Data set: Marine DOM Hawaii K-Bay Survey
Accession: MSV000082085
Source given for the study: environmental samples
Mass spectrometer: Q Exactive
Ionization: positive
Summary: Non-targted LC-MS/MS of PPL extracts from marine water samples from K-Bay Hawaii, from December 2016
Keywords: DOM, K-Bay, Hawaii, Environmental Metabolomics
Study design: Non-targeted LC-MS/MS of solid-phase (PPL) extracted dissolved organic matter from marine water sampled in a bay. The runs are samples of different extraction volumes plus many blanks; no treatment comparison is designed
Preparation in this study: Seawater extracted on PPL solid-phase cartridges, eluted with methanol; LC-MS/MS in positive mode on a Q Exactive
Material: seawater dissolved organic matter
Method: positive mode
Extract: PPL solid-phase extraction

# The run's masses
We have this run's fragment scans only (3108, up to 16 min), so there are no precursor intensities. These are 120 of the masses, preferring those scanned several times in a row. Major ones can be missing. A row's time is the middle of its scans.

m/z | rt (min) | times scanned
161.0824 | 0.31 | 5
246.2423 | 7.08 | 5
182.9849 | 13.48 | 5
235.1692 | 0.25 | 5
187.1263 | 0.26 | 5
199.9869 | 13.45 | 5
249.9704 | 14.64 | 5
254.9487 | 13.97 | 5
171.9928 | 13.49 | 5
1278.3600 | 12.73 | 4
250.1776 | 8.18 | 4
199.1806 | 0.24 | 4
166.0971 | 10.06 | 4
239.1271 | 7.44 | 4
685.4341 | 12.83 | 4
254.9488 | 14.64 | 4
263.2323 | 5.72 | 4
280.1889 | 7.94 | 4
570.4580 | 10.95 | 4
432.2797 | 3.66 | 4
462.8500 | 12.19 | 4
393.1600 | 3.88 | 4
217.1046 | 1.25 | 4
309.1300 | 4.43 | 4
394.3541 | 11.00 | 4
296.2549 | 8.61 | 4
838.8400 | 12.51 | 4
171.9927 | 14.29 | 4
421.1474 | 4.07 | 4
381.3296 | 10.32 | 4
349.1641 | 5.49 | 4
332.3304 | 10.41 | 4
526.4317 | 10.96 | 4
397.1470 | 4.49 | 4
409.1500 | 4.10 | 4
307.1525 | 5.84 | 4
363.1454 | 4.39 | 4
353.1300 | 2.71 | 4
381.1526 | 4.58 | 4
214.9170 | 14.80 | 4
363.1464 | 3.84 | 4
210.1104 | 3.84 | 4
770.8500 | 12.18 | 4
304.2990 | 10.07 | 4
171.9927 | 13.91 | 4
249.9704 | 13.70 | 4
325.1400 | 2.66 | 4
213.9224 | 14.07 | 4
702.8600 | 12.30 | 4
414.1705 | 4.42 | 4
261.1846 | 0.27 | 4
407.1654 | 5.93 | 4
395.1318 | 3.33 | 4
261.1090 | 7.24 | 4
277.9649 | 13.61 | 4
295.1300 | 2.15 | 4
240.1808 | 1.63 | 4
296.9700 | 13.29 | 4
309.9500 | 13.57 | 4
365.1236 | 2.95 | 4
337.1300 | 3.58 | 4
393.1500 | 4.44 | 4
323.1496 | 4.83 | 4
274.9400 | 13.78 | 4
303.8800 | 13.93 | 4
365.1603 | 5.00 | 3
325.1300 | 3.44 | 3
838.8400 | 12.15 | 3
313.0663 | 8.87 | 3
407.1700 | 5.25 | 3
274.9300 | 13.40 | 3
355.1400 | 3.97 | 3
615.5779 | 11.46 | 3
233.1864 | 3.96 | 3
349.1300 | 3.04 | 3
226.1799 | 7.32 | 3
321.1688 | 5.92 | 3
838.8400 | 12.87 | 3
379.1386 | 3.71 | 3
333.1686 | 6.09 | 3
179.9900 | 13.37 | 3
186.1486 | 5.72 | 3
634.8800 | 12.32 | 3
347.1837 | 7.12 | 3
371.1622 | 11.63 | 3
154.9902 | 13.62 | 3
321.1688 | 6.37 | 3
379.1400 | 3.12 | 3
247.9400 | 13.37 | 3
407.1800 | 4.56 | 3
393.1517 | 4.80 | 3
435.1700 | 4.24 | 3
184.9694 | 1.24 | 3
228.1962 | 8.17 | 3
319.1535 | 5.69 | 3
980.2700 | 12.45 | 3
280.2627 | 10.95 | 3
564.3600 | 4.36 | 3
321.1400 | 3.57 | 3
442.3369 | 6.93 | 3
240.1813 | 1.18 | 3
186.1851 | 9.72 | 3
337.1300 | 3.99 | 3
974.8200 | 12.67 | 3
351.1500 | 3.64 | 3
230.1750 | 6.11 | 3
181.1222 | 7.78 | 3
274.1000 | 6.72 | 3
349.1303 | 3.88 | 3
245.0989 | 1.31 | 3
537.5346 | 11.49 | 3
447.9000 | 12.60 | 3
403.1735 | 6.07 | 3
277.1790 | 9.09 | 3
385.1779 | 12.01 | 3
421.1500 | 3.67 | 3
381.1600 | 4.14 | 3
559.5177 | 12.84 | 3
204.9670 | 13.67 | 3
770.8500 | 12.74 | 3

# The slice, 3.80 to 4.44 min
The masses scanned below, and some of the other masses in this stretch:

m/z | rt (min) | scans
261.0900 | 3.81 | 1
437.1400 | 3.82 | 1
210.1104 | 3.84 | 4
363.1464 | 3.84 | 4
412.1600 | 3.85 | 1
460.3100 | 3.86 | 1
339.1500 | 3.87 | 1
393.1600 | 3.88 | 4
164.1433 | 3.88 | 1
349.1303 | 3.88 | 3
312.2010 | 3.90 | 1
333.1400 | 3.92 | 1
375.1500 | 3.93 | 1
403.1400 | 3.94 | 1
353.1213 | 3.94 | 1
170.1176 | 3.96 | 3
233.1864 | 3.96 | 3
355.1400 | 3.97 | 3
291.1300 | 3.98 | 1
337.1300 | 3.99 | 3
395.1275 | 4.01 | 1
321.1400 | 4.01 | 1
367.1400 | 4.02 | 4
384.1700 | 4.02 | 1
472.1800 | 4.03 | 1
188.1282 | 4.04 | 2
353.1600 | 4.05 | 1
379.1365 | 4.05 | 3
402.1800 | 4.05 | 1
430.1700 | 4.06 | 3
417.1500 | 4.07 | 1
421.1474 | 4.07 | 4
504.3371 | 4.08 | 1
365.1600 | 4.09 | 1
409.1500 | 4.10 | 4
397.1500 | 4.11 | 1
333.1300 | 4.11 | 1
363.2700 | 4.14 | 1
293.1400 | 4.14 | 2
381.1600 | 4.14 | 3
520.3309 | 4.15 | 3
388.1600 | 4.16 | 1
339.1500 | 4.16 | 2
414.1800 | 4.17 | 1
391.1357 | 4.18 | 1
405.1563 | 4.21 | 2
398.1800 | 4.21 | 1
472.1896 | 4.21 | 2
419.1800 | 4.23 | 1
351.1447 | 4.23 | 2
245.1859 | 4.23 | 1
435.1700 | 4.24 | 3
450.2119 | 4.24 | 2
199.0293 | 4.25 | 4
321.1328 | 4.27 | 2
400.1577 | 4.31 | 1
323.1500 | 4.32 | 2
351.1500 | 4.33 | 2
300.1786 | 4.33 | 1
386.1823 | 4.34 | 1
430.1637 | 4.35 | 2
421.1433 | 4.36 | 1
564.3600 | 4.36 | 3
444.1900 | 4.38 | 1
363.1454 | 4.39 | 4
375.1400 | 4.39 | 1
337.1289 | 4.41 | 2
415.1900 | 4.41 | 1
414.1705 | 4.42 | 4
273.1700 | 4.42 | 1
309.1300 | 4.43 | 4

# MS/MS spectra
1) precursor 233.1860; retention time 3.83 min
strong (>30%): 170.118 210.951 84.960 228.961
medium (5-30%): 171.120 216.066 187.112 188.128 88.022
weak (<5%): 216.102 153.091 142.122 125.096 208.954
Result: Tentative composition C11H25N2O3+. This scan alone may not settle the call.

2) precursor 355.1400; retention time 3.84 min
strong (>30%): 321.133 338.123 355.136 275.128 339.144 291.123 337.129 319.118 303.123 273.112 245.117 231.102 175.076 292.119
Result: Likely metal adduct ion. Confidence 0.67.

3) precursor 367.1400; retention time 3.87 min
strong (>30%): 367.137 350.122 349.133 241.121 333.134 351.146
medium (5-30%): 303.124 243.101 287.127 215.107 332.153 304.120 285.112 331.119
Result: Likely metal adduct ion. Confidence 0.66.

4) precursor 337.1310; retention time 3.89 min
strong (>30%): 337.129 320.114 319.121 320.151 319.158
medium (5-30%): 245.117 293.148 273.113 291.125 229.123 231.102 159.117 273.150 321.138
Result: Likely calcium adduct ion: CaC14H23N3O4+. Confidence 0.70.

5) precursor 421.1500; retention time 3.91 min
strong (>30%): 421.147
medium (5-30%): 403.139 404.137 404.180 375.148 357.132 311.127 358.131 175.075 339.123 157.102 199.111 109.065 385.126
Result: Losses from the precursor: H2O to 403.139. Assigned ions: 403.139 C21H23O8+, 357.132 C20H21O6+, 311.127 C19H19O4+. Tentative composition C21H25O9+. Confidence 0.83.

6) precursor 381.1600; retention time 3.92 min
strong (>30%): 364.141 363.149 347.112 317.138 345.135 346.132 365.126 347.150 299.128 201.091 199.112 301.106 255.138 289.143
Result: Losses from the precursor: H2O to 363.149. No formula scored well. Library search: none.

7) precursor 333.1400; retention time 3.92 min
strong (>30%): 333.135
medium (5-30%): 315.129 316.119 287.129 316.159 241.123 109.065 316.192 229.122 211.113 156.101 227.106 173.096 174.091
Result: Losses from the precursor: H2O to 315.129. No formula scored well. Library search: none.

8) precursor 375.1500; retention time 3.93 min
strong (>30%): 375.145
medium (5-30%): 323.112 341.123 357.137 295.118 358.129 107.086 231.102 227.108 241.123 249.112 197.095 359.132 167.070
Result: By mass alone: 107.086 C8H11+. No formula scored well. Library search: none.

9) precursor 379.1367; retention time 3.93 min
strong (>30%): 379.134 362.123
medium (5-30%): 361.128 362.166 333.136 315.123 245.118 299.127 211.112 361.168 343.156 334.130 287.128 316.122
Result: Losses from the precursor: H2O to 361.128, CH2O2 + H2O to 315.123. No formula scored well. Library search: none.

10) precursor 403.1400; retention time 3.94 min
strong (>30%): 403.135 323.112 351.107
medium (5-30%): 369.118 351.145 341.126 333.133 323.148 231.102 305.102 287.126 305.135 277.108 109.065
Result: No formula scored well. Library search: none.

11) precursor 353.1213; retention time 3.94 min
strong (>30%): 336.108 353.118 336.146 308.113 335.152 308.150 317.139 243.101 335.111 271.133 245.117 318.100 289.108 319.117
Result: Losses from the precursor: H2O to 335.111. No formula scored well. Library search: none.

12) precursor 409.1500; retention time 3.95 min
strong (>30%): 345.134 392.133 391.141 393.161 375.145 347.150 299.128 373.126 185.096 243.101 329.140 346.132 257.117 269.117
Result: Losses from the precursor: H2O to 391.141, CH2O2 + H2O to 345.134. No formula scored well. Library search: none.

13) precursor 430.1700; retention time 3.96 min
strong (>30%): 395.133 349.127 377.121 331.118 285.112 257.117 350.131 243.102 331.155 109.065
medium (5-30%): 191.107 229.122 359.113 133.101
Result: Losses from the precursor: H2O + NH3 to 395.133. Fragments: 395.133 C19H23O9+, 349.127 C18H21O7+, 331.118 C18H19O6+. Tentative composition C19H28NO10+. Confidence 0.84.

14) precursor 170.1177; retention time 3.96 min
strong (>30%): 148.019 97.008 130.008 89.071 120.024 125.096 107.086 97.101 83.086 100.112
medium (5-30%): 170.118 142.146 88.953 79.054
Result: Losses from the precursor: CH3NO to 125.096, C3H9NO2 to 79.054. Fragments: 125.096 C8H13O+, 107.086 C8H11+, 100.112 C6H14N+, 97.101 C7H13+, 83.086 C6H11+, 79.054 C6H7+. Likely formula C9H15NO2 ([M+H]+, ion C9H16NO2+). Much of the strong signal is not assigned to this ion.

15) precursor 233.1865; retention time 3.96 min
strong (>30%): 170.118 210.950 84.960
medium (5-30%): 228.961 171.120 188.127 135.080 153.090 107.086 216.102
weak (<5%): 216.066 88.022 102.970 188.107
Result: Tentative composition C11H25N2O3+. This scan alone may not settle the call. Much of the strong signal is not assigned to this ion.

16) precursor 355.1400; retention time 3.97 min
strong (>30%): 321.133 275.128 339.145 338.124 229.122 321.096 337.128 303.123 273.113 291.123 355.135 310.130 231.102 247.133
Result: Likely metal adduct ion. Confidence 0.67.

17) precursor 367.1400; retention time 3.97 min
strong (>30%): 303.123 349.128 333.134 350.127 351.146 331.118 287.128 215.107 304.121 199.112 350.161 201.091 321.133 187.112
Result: Losses from the precursor: 2 H2O to 331.118, CH2O2 to 321.133. Formula candidates: C18H23O8+, score 0.56; C19H19N4O4+, score 0.44. The first would be C18H22O8 as [M+H]+. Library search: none.

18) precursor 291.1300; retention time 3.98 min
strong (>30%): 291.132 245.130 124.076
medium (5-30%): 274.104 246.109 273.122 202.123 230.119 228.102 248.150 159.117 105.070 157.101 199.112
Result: Likely calcium adduct ion: CaC12H27O3S+. Confidence 0.54.

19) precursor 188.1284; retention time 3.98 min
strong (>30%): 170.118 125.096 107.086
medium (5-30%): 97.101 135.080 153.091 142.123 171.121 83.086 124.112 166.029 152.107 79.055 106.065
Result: Losses from the precursor: H2O to 170.118, H2O + NH3 to 153.091, CH2O2 to 142.123, CH2O2 + H2O to 124.112. Fragment formulas: 170.118 C9H16NO2+, 125.096 C8H13O+, 107.086 C8H11+. [M+H]+ of C9H17NO3; best candidate, uncertain: 9-amino-9-oxononanoic acid, NC(=O)CCCCCCCC(=O)O. Confidence 0.51.
Structure candidates for C9H17NO3 [M+H]+, most likely first: 9-amino-9-oxononanoic acid, NC(=O)CCCCCCCC(=O)O, p=0.51; 8-amino-7-oxononanoic acid, CC(N)C(=O)CCCCCC(=O)O, p=0.07; 8-amino-2-methyl-8-oxooctanoic acid, CC(CCCCCC(N)=O)C(=O)O, p=0.05; none of these, p=0.37

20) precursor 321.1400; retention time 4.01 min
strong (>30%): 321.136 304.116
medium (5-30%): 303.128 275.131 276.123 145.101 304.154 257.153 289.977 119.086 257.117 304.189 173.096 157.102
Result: By mass alone: 157.102 C12H13+, 119.086 C9H11+. No formula scored well. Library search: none.

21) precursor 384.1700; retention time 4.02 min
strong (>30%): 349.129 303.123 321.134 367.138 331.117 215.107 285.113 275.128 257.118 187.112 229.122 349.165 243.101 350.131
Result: Likely calcium adduct ion: CaC18H29N2O3Na+. Confidence 0.63.

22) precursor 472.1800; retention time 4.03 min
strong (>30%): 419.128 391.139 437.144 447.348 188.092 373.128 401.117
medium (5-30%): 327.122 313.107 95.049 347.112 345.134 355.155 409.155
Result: Losses from the precursor: H2O + NH3 to 437.144. No formula scored well. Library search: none.

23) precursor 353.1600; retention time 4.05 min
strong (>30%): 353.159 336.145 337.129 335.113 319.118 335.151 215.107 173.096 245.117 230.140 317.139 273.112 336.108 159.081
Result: Likely calcium adduct ion: CaC12H29N2O7+. Confidence 0.63.

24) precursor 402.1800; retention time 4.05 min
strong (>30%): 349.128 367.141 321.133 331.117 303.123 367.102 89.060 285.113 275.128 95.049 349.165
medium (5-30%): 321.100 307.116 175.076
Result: Likely metal adduct ion. This scan alone may not settle the call. Confidence 0.84.

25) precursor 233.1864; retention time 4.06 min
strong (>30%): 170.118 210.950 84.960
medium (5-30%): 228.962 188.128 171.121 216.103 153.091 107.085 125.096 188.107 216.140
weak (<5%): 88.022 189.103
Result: Losses from the precursor: C2H7N to 188.128. Assigned product ions: 188.128 C9H18NO3+, 170.118 C9H16NO2+, 125.096 C8H13O+, 107.085 C8H11+. Likely formula C11H21NO3 ([M+NH4]+, ion C11H25N2O3+).

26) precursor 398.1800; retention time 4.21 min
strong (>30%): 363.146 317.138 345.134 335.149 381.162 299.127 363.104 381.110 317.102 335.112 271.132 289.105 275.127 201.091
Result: Fragments: 363.146 C19H23O7+, 345.134 C19H21O6+, 335.149 C18H23O6+, 317.138 C18H21O5+. Likely formula C19H24O8 ([M+NH4]+, ion C19H28NO8+). Confidence 0.95.

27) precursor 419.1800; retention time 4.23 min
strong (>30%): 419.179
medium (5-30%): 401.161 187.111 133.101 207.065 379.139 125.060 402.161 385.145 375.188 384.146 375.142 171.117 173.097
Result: By mass alone: 171.117 C13H15+, 133.101 C10H13+. No formula scored well. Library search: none.

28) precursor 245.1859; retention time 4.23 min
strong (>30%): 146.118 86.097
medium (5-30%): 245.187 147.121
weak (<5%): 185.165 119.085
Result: Peaks explained: 185.165 C10H21N2O+, 146.118 C7H16NO2+, 86.097 C5H12N+. Likely formula C12H24N2O3 ([M+H]+, ion C12H25N2O3+). Confidence 0.97.
Structure candidates for C12H24N2O3 [M+H]+, most likely first: COC(=O)C(CC(C)C)NC(=O)C(N)C(C)C, p=0.12; none of these, p=0.88

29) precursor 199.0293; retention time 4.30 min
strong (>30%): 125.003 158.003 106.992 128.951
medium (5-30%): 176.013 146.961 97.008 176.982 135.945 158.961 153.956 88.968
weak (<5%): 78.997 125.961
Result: Likely inorganic or metal-containing ion. This scan alone may not settle the call. Confidence 0.78.

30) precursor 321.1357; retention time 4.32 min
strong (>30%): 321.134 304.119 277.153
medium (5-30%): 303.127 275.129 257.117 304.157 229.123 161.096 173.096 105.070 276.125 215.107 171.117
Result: Fragments: 275.129 C16H19O4+, 257.117 C16H17O3+, 229.123 C15H17O2+, 161.096 C11H13O+. Tentative composition C17H21O6+. Confidence 0.79.

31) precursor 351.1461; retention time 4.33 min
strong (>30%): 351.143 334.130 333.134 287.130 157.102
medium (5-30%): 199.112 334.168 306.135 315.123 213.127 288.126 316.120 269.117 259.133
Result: Losses from the precursor: CH2O2 + H2O to 287.130. By mass alone: 157.102 C12H13+. No formula scored well. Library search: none.

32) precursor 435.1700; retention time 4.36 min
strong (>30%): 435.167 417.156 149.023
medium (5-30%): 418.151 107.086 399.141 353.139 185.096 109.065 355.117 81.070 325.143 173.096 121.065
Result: By mass alone: 107.086 C8H11+, 81.070 C6H9+. No formula scored well. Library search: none.

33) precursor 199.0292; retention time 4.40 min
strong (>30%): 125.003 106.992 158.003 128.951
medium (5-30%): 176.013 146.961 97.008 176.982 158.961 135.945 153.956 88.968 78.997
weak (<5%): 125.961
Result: Likely inorganic or metal-containing ion. This scan alone may not settle the call. Confidence 0.78.

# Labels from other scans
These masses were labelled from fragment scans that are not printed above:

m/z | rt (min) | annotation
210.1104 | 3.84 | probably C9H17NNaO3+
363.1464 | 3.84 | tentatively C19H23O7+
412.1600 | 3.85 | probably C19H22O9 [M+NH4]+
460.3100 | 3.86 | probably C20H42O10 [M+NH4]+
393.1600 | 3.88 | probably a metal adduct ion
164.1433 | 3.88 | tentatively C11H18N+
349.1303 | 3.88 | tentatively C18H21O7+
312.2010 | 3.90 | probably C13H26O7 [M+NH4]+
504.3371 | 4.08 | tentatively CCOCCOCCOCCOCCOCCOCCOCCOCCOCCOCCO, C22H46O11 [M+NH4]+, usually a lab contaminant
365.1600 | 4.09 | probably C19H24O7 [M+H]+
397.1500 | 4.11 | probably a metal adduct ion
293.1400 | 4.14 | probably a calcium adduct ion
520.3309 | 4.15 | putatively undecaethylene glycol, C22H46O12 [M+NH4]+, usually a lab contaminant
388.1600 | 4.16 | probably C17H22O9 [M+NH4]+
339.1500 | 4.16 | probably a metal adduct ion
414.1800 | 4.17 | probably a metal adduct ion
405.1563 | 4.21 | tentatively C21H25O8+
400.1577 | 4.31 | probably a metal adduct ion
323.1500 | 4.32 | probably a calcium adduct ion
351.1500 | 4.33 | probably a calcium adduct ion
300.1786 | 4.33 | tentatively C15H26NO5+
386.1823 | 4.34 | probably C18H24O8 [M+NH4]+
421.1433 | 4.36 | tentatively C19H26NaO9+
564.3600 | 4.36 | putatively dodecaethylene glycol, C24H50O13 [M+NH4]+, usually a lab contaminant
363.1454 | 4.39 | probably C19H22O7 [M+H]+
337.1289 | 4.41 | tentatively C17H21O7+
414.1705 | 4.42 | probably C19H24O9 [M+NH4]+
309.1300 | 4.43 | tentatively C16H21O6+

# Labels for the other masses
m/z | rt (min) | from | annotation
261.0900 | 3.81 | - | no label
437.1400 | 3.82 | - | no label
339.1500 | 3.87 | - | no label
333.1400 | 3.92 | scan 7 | no label
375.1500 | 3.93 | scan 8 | no label
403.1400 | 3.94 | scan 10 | no label
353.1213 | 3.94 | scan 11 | no label
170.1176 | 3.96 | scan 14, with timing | probably [M+H-H2O]+ of the molecule that gives 188.1282 (tentatively 9-amino-9-oxononanoic acid)
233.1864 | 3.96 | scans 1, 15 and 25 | probably C11H21NO3 [M+NH4]+
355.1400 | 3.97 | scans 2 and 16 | probably a metal adduct ion
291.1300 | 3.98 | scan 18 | probably a calcium adduct ion
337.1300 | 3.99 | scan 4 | probably a calcium adduct ion
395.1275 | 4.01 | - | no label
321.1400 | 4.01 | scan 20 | no label
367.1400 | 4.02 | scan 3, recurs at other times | probably a metal adduct ion (perhaps background, or a peak's tail)
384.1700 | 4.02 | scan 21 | probably a calcium adduct ion
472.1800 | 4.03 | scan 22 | no label
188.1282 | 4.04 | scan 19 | tentatively 9-amino-9-oxononanoic acid, C9H17NO3 [M+H]+
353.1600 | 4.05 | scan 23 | probably a calcium adduct ion
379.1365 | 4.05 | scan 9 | no label
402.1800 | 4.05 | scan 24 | probably a metal adduct ion
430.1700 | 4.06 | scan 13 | tentatively C19H28NO10+
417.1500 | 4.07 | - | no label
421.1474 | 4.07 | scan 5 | tentatively C21H25O9+
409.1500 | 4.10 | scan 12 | no label
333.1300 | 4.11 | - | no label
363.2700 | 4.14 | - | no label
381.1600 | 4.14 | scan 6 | no label
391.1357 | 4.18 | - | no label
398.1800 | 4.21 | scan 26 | probably C19H24O8 [M+NH4]+
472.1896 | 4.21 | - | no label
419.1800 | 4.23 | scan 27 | no label
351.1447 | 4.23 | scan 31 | no label
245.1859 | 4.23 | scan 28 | probably C12H24N2O3 [M+H]+
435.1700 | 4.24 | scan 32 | no label
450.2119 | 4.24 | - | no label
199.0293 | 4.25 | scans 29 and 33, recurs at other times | probably an inorganic or metal-containing ion (perhaps background, or a peak's tail)
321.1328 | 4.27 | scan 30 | tentatively C17H21O6+
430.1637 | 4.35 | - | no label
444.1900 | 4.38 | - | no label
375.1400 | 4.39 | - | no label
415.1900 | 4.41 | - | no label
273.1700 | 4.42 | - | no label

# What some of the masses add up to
- At 4.04 min, 2 masses probably come from one molecule, tentatively 9-amino-9-oxononanoic acid (C9H17NO3): 188.1282 [M+H]+ and 170.1176 [M+H-H2O]+.